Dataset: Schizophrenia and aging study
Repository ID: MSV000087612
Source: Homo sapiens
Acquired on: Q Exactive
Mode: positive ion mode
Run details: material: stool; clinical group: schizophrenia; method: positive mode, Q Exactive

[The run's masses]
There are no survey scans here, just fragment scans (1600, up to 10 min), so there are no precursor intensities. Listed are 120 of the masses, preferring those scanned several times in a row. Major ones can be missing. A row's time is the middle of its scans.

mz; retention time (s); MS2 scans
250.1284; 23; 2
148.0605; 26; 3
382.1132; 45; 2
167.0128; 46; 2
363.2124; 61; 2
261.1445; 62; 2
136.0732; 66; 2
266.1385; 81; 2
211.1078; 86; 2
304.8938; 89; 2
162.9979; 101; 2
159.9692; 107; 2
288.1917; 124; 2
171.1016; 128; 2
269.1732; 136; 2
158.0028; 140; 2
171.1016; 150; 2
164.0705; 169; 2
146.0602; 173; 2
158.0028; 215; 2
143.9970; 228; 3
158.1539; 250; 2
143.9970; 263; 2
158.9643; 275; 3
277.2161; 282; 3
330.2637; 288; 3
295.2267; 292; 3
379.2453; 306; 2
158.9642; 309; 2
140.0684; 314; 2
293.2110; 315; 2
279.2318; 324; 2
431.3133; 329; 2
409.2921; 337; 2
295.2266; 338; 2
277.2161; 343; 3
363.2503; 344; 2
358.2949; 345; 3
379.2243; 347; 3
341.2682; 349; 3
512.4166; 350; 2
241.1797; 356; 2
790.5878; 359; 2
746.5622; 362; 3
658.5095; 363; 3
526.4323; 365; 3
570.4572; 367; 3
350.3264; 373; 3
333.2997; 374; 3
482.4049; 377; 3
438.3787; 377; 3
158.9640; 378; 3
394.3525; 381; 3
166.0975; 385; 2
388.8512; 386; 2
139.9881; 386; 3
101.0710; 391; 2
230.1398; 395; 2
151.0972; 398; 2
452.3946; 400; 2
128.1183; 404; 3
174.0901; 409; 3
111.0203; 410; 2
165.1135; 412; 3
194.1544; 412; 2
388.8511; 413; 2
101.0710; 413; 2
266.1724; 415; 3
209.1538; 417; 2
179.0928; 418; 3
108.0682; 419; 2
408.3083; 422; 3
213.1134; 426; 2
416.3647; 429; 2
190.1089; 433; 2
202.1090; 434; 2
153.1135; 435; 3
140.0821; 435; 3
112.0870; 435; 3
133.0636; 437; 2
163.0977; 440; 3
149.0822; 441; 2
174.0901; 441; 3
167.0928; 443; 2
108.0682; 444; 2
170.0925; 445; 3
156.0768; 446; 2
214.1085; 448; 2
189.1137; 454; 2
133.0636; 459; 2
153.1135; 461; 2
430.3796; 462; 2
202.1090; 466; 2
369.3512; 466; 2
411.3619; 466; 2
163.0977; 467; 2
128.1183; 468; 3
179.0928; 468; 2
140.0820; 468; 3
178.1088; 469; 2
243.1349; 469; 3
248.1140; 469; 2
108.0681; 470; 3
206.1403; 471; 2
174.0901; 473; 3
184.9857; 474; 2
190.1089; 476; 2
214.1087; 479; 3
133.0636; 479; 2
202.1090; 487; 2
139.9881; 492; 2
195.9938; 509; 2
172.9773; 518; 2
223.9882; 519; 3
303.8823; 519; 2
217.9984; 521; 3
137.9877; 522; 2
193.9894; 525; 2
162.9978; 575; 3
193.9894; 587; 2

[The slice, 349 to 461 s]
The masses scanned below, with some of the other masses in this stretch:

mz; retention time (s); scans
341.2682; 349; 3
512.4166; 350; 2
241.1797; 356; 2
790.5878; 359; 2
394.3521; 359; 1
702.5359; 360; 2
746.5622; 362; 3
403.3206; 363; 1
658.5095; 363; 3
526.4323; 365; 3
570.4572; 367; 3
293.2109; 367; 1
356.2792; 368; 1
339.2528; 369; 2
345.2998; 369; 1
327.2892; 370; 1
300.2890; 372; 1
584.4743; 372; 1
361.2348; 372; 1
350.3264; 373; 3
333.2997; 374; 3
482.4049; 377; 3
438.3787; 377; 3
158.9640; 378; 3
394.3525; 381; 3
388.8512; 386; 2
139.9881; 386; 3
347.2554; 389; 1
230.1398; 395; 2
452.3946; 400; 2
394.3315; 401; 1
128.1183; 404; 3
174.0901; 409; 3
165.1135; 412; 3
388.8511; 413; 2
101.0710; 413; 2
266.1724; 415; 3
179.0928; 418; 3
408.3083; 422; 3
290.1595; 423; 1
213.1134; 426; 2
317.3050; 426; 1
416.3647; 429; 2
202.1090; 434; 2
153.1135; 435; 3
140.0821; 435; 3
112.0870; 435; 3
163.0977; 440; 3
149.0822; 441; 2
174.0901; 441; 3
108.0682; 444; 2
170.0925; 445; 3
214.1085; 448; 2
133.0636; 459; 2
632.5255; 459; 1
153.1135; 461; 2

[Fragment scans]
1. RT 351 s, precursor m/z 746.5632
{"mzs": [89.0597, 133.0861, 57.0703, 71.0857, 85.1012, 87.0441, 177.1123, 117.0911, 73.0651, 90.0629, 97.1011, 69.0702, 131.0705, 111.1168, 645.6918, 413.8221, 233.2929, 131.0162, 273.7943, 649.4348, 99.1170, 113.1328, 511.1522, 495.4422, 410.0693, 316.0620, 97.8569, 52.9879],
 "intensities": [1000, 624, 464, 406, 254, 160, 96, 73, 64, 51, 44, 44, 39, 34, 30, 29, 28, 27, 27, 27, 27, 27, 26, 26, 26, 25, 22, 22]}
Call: Ion C37H80NO13+, likely [M+NH4]+ of C37H76O13; structure open. Likely class: Organooxygen compounds.
Annotated peaks: 177.1123 = C8H17O4+; 133.0861 = C6H13O3+; 117.0911 = C6H13O2+; 97.1011 = C7H13+; 89.0597 = C4H9O2+; 87.0441 = C4H7O2+; 85.1012 = C6H13+; 73.0651 = C4H9O+; 71.0857 = C5H11+; 69.0702 = C5H9+; 57.0703 = C4H9+

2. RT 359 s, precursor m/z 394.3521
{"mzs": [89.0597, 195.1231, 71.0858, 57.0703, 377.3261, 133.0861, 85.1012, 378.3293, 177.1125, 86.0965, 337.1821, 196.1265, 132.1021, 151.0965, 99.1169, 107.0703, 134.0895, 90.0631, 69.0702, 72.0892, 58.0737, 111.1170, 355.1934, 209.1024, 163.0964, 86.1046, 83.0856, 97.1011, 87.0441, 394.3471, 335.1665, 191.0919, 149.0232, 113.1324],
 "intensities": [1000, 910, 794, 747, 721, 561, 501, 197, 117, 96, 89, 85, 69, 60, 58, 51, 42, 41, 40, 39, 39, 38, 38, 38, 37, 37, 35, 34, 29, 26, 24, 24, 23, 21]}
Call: Ion C21H48NO5+, likely [M+NH4]+ of C21H44O5; structure open. Likely class: Organooxygen compounds.
Annotated peaks: 377.3261 = C21H45O5+ (loss of NH3); 195.1231 = C8H19O5+; 151.0965 = C6H15O4+; 107.0703 = C4H11O3+; 99.1169 = C7H15+; 85.1012 = C6H13+; 71.0858 = C5H11+; 69.0702 = C5H9+; 57.0703 = C4H9+

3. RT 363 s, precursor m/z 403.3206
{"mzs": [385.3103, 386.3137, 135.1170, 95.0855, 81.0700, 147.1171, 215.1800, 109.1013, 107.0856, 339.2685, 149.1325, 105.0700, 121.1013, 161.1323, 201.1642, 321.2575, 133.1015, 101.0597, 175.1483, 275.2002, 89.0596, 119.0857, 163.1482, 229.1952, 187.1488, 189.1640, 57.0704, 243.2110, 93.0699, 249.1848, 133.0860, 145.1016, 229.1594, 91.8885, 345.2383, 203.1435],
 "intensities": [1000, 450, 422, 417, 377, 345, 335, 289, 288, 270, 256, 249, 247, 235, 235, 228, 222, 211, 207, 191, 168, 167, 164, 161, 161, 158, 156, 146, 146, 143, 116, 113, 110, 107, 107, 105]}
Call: [M+H-H2O]+ of C26H44O4; a weak lead is CCOC(=O)CCC(C)C1CCC2C3CCC4CC(O)CCC4(C)C3CC(O)C12C or something close to it. Likely class: Steroids and steroid derivatives.
Annotated peaks: 385.3103 = C26H41O2+ (loss of H2O); 339.2685 = C24H35O+; 321.2575 = C24H33+; 275.2002 = C18H27O2+; 249.1848 = C16H25O2+; 243.2110 = C18H27+; 229.1952 = C17H25+; 229.1594 = C16H21O+; 215.1800 = C16H23+; 203.1435 = C14H19O+; 201.1642 = C15H21+; 189.1640 = C14H21+; 187.1488 = C14H19+; 175.1483 = C13H19+; 163.1482 = C12H19+; 161.1323 = C12H17+; 149.1325 = C11H17+; 147.1171 = C11H15+; 145.1016 = C11H13+; 135.1170 = C10H15+; 133.1015 = C10H13+; 121.1013 = C9H13+; 119.0857 = C9H11+; 109.1013 = C8H13+; 107.0856 = C8H11+; 105.0700 = C8H9+; 101.0597 = C5H9O2+; 95.0855 = C7H11+; 93.0699 = C7H9+; 81.0700 = C6H9+; 57.0704 = C4H9+
Ranked candidates for C26H44O4 [M+H-H2O]+: CCOC(=O)CCC(C)C1CCC2C3CCC4CC(O)CCC4(C)C3CC(O)C12C (0.25); CCOC(=O)CCC(C)C1CCC2C3C(O)CC4CC(O)CCC4(C)C3CCC12C (0.03); other (0.72)

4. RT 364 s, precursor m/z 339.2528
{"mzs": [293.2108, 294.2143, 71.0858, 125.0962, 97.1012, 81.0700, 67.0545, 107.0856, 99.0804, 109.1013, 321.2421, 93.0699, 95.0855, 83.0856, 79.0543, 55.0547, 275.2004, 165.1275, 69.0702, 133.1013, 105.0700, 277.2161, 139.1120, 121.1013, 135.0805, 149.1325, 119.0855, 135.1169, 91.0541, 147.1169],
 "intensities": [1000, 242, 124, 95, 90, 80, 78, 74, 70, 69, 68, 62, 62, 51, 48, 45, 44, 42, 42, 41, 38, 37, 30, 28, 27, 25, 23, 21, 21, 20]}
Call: Tentatively the lipid FA 18:3;O2 ethyl ester (C20H34O4, [M+H]+).
Annotated peaks: 321.2421 = C20H33O3+ (loss of H2O); 293.2108 = C18H29O3+ (loss of C2H6O); 275.2004 = C18H27O2+; 165.1275 = C11H17O+; 133.1013 = C10H13+; 125.0962 = C8H13O+; 109.1013 = C8H13+; 107.0856 = C8H11+; 99.0804 = C6H11O+; 97.1012 = C7H13+; 95.0855 = C7H11+; 93.0699 = C7H9+; 83.0856 = C6H11+; 81.0700 = C6H9+; 79.0543 = C6H7+; 71.0858 = C5H11+; 69.0702 = C5H9+; 67.0545 = C5H7+; 55.0547 = C4H7+

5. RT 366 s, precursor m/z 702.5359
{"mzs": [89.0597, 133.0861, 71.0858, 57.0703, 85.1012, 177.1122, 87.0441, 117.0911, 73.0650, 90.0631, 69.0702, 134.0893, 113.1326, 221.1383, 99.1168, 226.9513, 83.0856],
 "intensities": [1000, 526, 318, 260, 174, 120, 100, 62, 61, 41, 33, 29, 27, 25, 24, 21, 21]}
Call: Ion C35H76NO12+, likely [M+NH4]+ of C35H72O12; structure open. Likely class: Organooxygen compounds.
Annotated peaks: 177.1122 = C8H17O4+; 133.0861 = C6H13O3+; 117.0911 = C6H13O2+; 89.0597 = C4H9O2+; 87.0441 = C4H7O2+; 85.1012 = C6H13+; 73.0650 = C4H9O+; 71.0858 = C5H11+; 57.0703 = C4H9+

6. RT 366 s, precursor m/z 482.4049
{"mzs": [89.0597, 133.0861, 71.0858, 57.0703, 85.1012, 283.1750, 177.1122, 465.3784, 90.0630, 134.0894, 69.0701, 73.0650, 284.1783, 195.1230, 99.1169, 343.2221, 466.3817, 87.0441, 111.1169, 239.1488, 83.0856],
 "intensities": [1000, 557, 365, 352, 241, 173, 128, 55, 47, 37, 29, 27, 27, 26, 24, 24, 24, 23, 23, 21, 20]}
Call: Ion C25H56NO7+, likely [M+NH4]+ of C25H52O7; structure open. Likely class: Organooxygen compounds.
Annotated peaks: 465.3784 = C25H53O7+ (loss of NH3); 283.1750 = C12H27O7+; 85.1012 = C6H13+; 71.0858 = C5H11+; 57.0703 = C4H9+

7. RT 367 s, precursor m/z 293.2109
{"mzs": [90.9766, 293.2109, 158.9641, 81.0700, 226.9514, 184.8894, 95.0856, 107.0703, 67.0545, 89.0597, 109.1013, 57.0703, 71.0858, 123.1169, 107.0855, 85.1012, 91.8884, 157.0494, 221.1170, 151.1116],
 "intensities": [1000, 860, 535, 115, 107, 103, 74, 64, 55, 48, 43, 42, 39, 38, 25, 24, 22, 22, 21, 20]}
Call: Best ion formula, uncertain: C18H29O3+. The call may need more than this one scan. Much of the strong signal is not assigned to this ion.

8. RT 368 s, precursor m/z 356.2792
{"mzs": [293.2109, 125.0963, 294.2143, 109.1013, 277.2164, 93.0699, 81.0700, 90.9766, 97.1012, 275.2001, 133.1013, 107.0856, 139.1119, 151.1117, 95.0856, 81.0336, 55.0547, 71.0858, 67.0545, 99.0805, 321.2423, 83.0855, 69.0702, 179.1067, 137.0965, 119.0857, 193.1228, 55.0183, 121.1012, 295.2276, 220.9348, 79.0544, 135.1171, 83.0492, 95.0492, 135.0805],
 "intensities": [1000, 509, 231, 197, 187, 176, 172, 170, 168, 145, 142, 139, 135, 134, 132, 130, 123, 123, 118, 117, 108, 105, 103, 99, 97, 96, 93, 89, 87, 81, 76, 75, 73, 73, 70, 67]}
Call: Comes out with scan 4, and together they fit one molecule, C20H34O4, as [M+H]+ there and [M+NH4]+ here. So this ion is probably C20H38NO4+.
Annotated peaks: 321.2423 = C20H33O3+ (loss of H2O + NH3); 295.2276 = C18H31O3+ (loss of C2H7NO); 293.2109 = C18H29O3+; 277.2164 = C18H29O2+; 275.2001 = C18H27O2+; 193.1228 = C12H17O2+; 179.1067 = C11H15O2+; 151.1117 = C10H15O+; 139.1119 = C9H15O+; 137.0965 = C9H13O+; 135.1171 = C10H15+; 135.0805 = C9H11O+; 133.1013 = C10H13+; 125.0963 = C8H13O+; 121.1012 = C9H13+; 119.0857 = C9H11+; 109.1013 = C8H13+; 107.0856 = C8H11+; 99.0805 = C6H11O+; 97.1012 = C7H13+; 95.0856 = C7H11+; 95.0492 = C6H7O+; 93.0699 = C7H9+; 83.0855 = C6H11+; 83.0492 = C5H7O+; 81.0700 = C6H9+; 81.0336 = C5H5O+; 79.0544 = C6H7+; 71.0858 = C5H11+; 69.0702 = C5H9+; 67.0545 = C5H7+; 55.0547 = C4H7+; 55.0183 = C3H3O+

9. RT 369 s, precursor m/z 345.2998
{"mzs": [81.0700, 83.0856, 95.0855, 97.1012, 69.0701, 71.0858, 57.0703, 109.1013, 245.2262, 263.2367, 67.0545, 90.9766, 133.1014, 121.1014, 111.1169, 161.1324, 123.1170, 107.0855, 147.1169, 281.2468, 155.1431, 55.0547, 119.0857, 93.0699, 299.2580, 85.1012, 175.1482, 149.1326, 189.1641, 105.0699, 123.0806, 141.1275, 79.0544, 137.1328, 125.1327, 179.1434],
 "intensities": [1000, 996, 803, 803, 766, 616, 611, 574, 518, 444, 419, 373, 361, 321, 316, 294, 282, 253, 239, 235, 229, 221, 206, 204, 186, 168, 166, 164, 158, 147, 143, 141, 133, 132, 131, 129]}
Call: Ion C20H41O4+, likely [M+H]+ of C20H40O4; structure open. Likely class: Fatty Acyls.
Annotated peaks: 299.2580 = C18H35O3+ (loss of C2H6O); 281.2468 = C18H33O2+; 263.2367 = C18H31O+; 245.2262 = C18H29+; 189.1641 = C14H21+; 179.1434 = C12H19O+; 175.1482 = C13H19+; 161.1324 = C12H17+; 155.1431 = C10H19O+; 149.1326 = C11H17+; 147.1169 = C11H15+; 141.1275 = C9H17O+; 137.1328 = C10H17+; 133.1014 = C10H13+; 125.1327 = C9H17+; 123.1170 = C9H15+; 123.0806 = C8H11O+; 121.1014 = C9H13+; 119.0857 = C9H11+; 111.1169 = C8H15+; 109.1013 = C8H13+; 107.0855 = C8H11+; 105.0699 = C8H9+; 97.1012 = C7H13+; 95.0855 = C7H11+; 93.0699 = C7H9+; 85.1012 = C6H13+; 83.0856 = C6H11+; 81.0700 = C6H9+; 79.0544 = C6H7+; 71.0858 = C5H11+; 69.0701 = C5H9+; 67.0545 = C5H7+; 57.0703 = C4H9+; 55.0547 = C4H7+

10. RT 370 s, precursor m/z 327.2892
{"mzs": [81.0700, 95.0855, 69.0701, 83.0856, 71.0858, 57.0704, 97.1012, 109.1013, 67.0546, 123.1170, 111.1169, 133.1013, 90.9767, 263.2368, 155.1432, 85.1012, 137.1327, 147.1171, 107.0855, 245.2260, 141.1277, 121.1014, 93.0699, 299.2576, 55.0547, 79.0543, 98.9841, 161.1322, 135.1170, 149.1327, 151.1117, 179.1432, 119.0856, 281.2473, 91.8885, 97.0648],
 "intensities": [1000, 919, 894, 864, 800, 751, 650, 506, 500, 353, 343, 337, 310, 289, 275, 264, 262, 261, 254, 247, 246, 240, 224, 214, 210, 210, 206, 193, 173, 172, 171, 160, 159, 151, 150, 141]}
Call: Comes out with scan 9, and the two masses fit one molecule, C20H40O4, as [M+H]+ there and [M+H-H2O]+ here. The ion is then C20H39O3+.
Annotated peaks: 299.2576 = C18H35O3+ (loss of C2H4); 281.2473 = C18H33O2+ (loss of C2H6O); 263.2368 = C18H31O+; 245.2260 = C18H29+; 179.1432 = C12H19O+; 161.1322 = C12H17+; 155.1432 = C10H19O+; 151.1117 = C10H15O+; 149.1327 = C11H17+; 147.1171 = C11H15+; 141.1277 = C9H17O+; 137.1327 = C10H17+; 135.1170 = C10H15+; 133.1013 = C10H13+; 123.1170 = C9H15+; 121.1014 = C9H13+; 119.0856 = C9H11+; 111.1169 = C8H15+; 109.1013 = C8H13+; 107.0855 = C8H11+; 97.1012 = C7H13+; 97.0648 = C6H9O+; 95.0855 = C7H11+; 93.0699 = C7H9+; 85.1012 = C6H13+; 83.0856 = C6H11+; 81.0700 = C6H9+; 79.0543 = C6H7+; 71.0858 = C5H11+; 69.0701 = C5H9+; 67.0546 = C5H7+; 57.0704 = C4H9+; 55.0547 = C4H7+

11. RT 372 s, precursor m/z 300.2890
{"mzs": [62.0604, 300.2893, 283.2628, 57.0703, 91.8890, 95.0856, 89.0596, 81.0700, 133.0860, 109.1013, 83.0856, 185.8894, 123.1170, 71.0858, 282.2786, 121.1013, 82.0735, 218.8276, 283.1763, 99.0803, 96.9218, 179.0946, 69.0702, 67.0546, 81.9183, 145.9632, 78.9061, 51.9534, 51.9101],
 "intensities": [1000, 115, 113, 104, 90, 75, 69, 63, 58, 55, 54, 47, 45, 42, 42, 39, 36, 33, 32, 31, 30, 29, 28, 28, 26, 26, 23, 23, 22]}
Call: Level 2: Palmitoylethanolamide | C18H37NO2 | [M+H]+ | CCCCCCCCCCCCCCCC(=O)NCCO Chain isomers are possible. Class: Carboximidic acids and derivatives.
Annotated peaks: 300.2893 = C18H38NO2+ precursor; 283.2628 = C18H35O2+ (loss of NH3); 282.2786 = C18H36NO+ (loss of H2O); 123.1170 = C9H15+; 109.1013 = C8H13+; 95.0856 = C7H11+; 83.0856 = C6H11+; 81.0700 = C6H9+; 71.0858 = C5H11+; 69.0702 = C5H9+; 62.0604 = C2H8NO+; 57.0703 = C4H9+

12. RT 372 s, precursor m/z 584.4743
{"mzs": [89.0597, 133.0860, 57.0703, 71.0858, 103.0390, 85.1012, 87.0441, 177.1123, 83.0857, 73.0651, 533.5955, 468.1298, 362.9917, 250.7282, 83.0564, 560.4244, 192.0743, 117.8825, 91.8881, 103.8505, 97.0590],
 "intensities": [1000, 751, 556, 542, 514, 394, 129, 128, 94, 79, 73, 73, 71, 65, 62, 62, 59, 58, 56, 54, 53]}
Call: Ion C30H66NO9+, likely [M+NH4]+ of C30H62O9; structure open. Likely class: Organooxygen compounds.
Annotated peaks: 177.1123 = C8H17O4+; 133.0860 = C6H13O3+; 103.0390 = C4H7O3+; 89.0597 = C4H9O2+; 87.0441 = C4H7O2+; 85.1012 = C6H13+; 83.0857 = C6H11+; 73.0651 = C4H9O+; 71.0858 = C5H11+; 57.0703 = C4H9+
Ranked candidates for C30H62O9 [M+NH4]+: CCCCCCCCCCCCCCOCCOCCOCCOCCOCCOCCOCCOCCO (0.50); other (0.50)

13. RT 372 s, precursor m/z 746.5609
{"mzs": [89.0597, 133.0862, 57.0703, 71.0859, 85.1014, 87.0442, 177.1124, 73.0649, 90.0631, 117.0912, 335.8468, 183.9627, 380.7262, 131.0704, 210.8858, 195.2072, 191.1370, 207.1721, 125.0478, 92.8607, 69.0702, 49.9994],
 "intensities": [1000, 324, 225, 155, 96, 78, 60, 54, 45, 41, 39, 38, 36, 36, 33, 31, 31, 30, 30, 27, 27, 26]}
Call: Ion C37H80NO13+, likely [M+NH4]+ of C37H76O13; structure open. Likely class: Organooxygen compounds.
Annotated peaks: 177.1124 = C8H17O4+; 133.0862 = C6H13O3+; 117.0912 = C6H13O2+; 89.0597 = C4H9O2+; 87.0442 = C4H7O2+; 85.1014 = C6H13+; 73.0649 = C4H9O+; 71.0859 = C5H11+; 57.0703 = C4H9+

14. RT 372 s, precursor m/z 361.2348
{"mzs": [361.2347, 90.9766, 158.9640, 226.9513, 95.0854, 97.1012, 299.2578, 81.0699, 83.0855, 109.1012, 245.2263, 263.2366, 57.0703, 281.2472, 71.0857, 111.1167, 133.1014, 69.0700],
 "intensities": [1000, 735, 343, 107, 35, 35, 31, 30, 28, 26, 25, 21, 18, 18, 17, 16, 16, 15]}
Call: Elutes with scan 4, and the two masses fit one molecule, C20H34O4, as [M+H]+ there and [M+Na]+ here. The ion is then C20H34NaO4+.

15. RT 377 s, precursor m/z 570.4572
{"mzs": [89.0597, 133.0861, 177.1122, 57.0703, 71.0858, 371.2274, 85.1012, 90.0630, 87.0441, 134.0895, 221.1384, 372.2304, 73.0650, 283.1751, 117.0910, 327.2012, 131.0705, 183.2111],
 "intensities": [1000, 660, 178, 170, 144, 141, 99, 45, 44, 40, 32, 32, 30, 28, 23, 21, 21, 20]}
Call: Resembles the [M+NH4]+ spectrum of Polidocanol (CCCCCCCCCCCCOCCOCCOCCOCCOCCOCCOCCOCCOCCO, m/z 600.4681); the precursor differs by -CH2O. Formula C29H60O9, [M+NH4]+. The scaffold is a hypothesis.
Annotated peaks: 327.2012 = C14H31O8+; 283.1751 = C12H27O7+; 221.1384 = C10H21O5+; 183.2111 = C13H27+; 177.1122 = C8H17O4+; 133.0861 = C6H13O3+; 131.0705 = C6H11O3+; 117.0910 = C6H13O2+; 89.0597 = C4H9O2+; 87.0441 = C4H7O2+; 85.1012 = C6H13+; 73.0650 = C4H9O+; 71.0858 = C5H11+; 57.0703 = C4H9+

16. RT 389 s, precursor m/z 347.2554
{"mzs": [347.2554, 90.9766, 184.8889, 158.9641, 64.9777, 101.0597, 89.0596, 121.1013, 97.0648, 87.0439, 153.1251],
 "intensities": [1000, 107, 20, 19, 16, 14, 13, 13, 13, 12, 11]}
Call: Best ion formula, uncertain: C20H36NaO3+. Another ion of the same compound would help confirm this.

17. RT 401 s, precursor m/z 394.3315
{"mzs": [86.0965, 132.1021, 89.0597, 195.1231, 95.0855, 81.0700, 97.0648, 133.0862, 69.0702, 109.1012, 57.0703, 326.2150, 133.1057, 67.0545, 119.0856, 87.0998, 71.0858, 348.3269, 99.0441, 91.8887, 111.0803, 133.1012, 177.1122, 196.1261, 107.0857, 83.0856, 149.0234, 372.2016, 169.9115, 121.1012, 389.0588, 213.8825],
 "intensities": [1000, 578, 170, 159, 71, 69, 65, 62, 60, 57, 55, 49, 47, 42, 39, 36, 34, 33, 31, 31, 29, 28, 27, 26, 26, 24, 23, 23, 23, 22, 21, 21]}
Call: Ion C24H44NO3+, likely [M+H]+ of C24H43NO3; structure open. Likely class: Carboxylic acids and derivatives.
Annotated peaks: 132.1021 = C6H14NO2+; 109.1012 = C8H13+; 97.0648 = C6H9O+; 95.0855 = C7H11+; 86.0965 = C5H12N+; 81.0700 = C6H9+; 69.0702 = C5H9+; 67.0545 = C5H7+; 57.0703 = C4H9+

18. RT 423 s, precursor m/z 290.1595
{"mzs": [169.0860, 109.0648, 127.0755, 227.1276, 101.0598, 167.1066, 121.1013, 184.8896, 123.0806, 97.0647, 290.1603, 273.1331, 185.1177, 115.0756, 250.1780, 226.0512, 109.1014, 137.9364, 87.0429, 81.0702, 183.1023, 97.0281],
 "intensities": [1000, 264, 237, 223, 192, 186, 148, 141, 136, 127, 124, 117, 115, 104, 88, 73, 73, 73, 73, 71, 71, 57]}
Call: Ion formula C13H24NO6+; adduct and structure open.
Annotated peaks: 290.1603 = C13H24NO6+ precursor; 273.1331 = C13H21O6+ (loss of NH3); 227.1276 = C12H19O4+ (loss of CH5NO2); 185.1177 = C10H17O3+; 183.1023 = C10H15O3+; 169.0860 = C9H13O3+; 167.1066 = C10H15O2+; 127.0755 = C7H11O2+; 123.0806 = C8H11O+; 121.1013 = C9H13+; 115.0756 = C6H11O2+; 109.1014 = C8H13+; 109.0648 = C7H9O+; 101.0598 = C5H9O2+; 97.0647 = C6H9O+; 97.0281 = C5H5O2+; 81.0702 = C6H9+

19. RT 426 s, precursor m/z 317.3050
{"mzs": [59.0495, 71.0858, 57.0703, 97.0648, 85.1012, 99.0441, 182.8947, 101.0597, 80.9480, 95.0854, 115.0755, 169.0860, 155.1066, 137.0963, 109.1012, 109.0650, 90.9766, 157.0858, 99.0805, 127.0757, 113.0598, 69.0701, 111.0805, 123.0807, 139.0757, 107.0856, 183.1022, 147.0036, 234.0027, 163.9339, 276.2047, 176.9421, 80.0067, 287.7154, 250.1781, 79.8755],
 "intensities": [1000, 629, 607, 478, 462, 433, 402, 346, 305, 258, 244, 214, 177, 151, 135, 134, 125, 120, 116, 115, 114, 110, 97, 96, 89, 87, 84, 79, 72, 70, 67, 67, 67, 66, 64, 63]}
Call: Ion C19H41O3+, likely [M+H]+ of C19H40O3; structure open.
Annotated peaks: 115.0755 = C6H11O2+; 111.0805 = C7H11O+; 109.1012 = C8H13+; 107.0856 = C8H11+; 101.0597 = C5H9O2+; 99.0805 = C6H11O+; 97.0648 = C6H9O+; 95.0854 = C7H11+; 85.1012 = C6H13+; 71.0858 = C5H11+; 69.0701 = C5H9+; 59.0495 = C3H7O+; 57.0703 = C4H9+

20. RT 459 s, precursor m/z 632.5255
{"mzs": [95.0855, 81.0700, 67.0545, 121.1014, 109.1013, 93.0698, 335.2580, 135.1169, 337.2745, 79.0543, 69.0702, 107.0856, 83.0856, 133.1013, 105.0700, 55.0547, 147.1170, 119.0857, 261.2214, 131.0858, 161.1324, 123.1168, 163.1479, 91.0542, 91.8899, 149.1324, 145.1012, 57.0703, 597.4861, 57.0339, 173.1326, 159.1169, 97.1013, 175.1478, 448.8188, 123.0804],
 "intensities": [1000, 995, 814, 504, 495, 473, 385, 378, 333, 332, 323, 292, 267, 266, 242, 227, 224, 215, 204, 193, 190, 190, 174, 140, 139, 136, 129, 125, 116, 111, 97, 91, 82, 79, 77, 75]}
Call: [M+NH4]+ of DG 18:2_18:3, C39H66O5 (rule-based lipid annotation).
Annotated peaks: 337.2745 = C21H37O3+; 335.2580 = C21H35O3+; 261.2214 = C18H29O+; 175.1478 = C13H19+; 173.1326 = C13H17+; 163.1479 = C12H19+; 161.1324 = C12H17+; 159.1169 = C12H15+; 149.1324 = C11H17+; 147.1170 = C11H15+; 145.1012 = C11H13+; 135.1169 = C10H15+; 133.1013 = C10H13+; 131.0858 = C10H11+; 123.1168 = C9H15+; 123.0804 = C8H11O+; 121.1014 = C9H13+; 119.0857 = C9H11+; 109.1013 = C8H13+; 107.0856 = C8H11+; 105.0700 = C8H9+; 97.1013 = C7H13+; 95.0855 = C7H11+; 93.0698 = C7H9+; 91.0542 = C7H7+; 83.0856 = C6H11+; 81.0700 = C6H9+; 79.0543 = C6H7+; 69.0702 = C5H9+; 67.0545 = C5H7+; 57.0703 = C4H9+; 57.0339 = C3H5O+; 55.0547 = C4H7+

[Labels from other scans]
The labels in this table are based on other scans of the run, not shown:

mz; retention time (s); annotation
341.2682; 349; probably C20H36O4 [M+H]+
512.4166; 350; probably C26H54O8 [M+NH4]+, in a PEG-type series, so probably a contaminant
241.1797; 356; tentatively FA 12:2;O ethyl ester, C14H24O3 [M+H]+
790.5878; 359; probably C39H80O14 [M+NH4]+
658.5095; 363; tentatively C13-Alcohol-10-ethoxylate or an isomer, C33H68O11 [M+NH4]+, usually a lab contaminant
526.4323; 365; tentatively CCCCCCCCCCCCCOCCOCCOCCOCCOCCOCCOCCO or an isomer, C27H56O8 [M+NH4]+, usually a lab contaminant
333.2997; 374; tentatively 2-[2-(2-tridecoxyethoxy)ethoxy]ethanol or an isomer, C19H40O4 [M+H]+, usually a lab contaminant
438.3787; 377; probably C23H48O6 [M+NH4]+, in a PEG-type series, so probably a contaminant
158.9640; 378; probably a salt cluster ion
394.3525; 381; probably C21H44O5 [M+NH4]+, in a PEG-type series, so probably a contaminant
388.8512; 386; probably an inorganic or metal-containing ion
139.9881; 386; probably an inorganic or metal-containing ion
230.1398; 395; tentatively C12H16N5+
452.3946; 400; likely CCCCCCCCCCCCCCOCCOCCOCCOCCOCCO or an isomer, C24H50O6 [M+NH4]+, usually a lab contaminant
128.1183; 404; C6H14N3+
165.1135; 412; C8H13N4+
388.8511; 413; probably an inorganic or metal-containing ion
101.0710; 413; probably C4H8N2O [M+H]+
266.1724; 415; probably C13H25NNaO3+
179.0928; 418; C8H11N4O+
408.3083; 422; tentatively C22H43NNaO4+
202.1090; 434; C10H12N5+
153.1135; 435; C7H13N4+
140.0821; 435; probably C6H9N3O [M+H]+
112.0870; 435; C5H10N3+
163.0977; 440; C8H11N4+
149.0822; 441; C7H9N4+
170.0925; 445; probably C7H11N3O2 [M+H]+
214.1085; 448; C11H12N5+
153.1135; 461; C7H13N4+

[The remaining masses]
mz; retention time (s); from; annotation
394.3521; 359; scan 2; probably C21H44O5 [M+NH4]+, in a PEG-type series, so probably a contaminant
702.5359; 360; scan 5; probably C35H72O12 [M+NH4]+
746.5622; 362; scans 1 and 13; probably C37H76O13 [M+NH4]+
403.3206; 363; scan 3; tentatively CCOC(=O)CCC(C)C1CCC2C3CCC4CC(O)CCC4(C)C3CC(O)C12C or an isomer, C26H44O4 [M+H-H2O]+
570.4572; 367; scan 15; probably C29H60O9 [M+NH4]+, in a PEG-type series, so probably a contaminant
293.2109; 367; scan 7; tentatively C18H29O3+ (the spectrum may be mixed)
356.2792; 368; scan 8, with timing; probably [M+NH4]+ of the molecule that gives 339.2528 (tentatively FA 18:3;O2 ethyl ester)
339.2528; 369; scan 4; tentatively FA 18:3;O2 ethyl ester, C20H34O4 [M+H]+
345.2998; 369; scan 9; probably C20H40O4 [M+H]+
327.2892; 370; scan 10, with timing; probably [M+H-H2O]+ of the molecule that gives 345.2998 (C20H40O4)
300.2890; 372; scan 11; putatively Palmitoylethanolamide or an isomer, C18H37NO2 [M+H]+
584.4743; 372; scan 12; probably C30H62O9 [M+NH4]+
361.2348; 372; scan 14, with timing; probably [M+Na]+ of the molecule that gives 339.2528 (tentatively FA 18:3;O2 ethyl ester)
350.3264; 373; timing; probably [M+NH4]+ of the molecule that gives 333.2997 (tentatively 2-[2-(2-tridecoxyethoxy)ethoxy]ethanol or an isomer), usually a lab contaminant
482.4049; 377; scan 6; probably C25H52O7 [M+NH4]+, in a PEG-type series, so probably a contaminant
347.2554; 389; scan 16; tentatively C20H36NaO3+
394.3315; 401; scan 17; probably C24H43NO3 [M+H]+
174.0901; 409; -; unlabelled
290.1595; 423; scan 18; C13H24NO6+
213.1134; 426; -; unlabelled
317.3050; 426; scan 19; probably C19H40O3 [M+H]+
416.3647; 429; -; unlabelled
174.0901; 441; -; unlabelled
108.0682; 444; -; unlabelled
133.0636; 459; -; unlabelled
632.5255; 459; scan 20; DG 18:2_18:3, C39H66O5 [M+NH4]+

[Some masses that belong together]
- At 369 s, 3 masses probably come from one molecule, tentatively FA 18:3;O2 ethyl ester (C20H34O4): 339.2528 [M+H]+, 361.2348 [M+Na]+ and 356.2792 [M+NH4]+.
- At 369 s, 2 masses probably come from one molecule, C20H40O4: 345.2998 [M+H]+ and 327.2892 [M+H-H2O]+.
- At 374 s, 2 masses probably come from one molecule, tentatively 2-[2-(2-tridecoxyethoxy)ethoxy]ethanol or an isomer (C19H40O4), usually a lab contaminant: 333.2997 [M+H]+ and 350.3264 [M+NH4]+.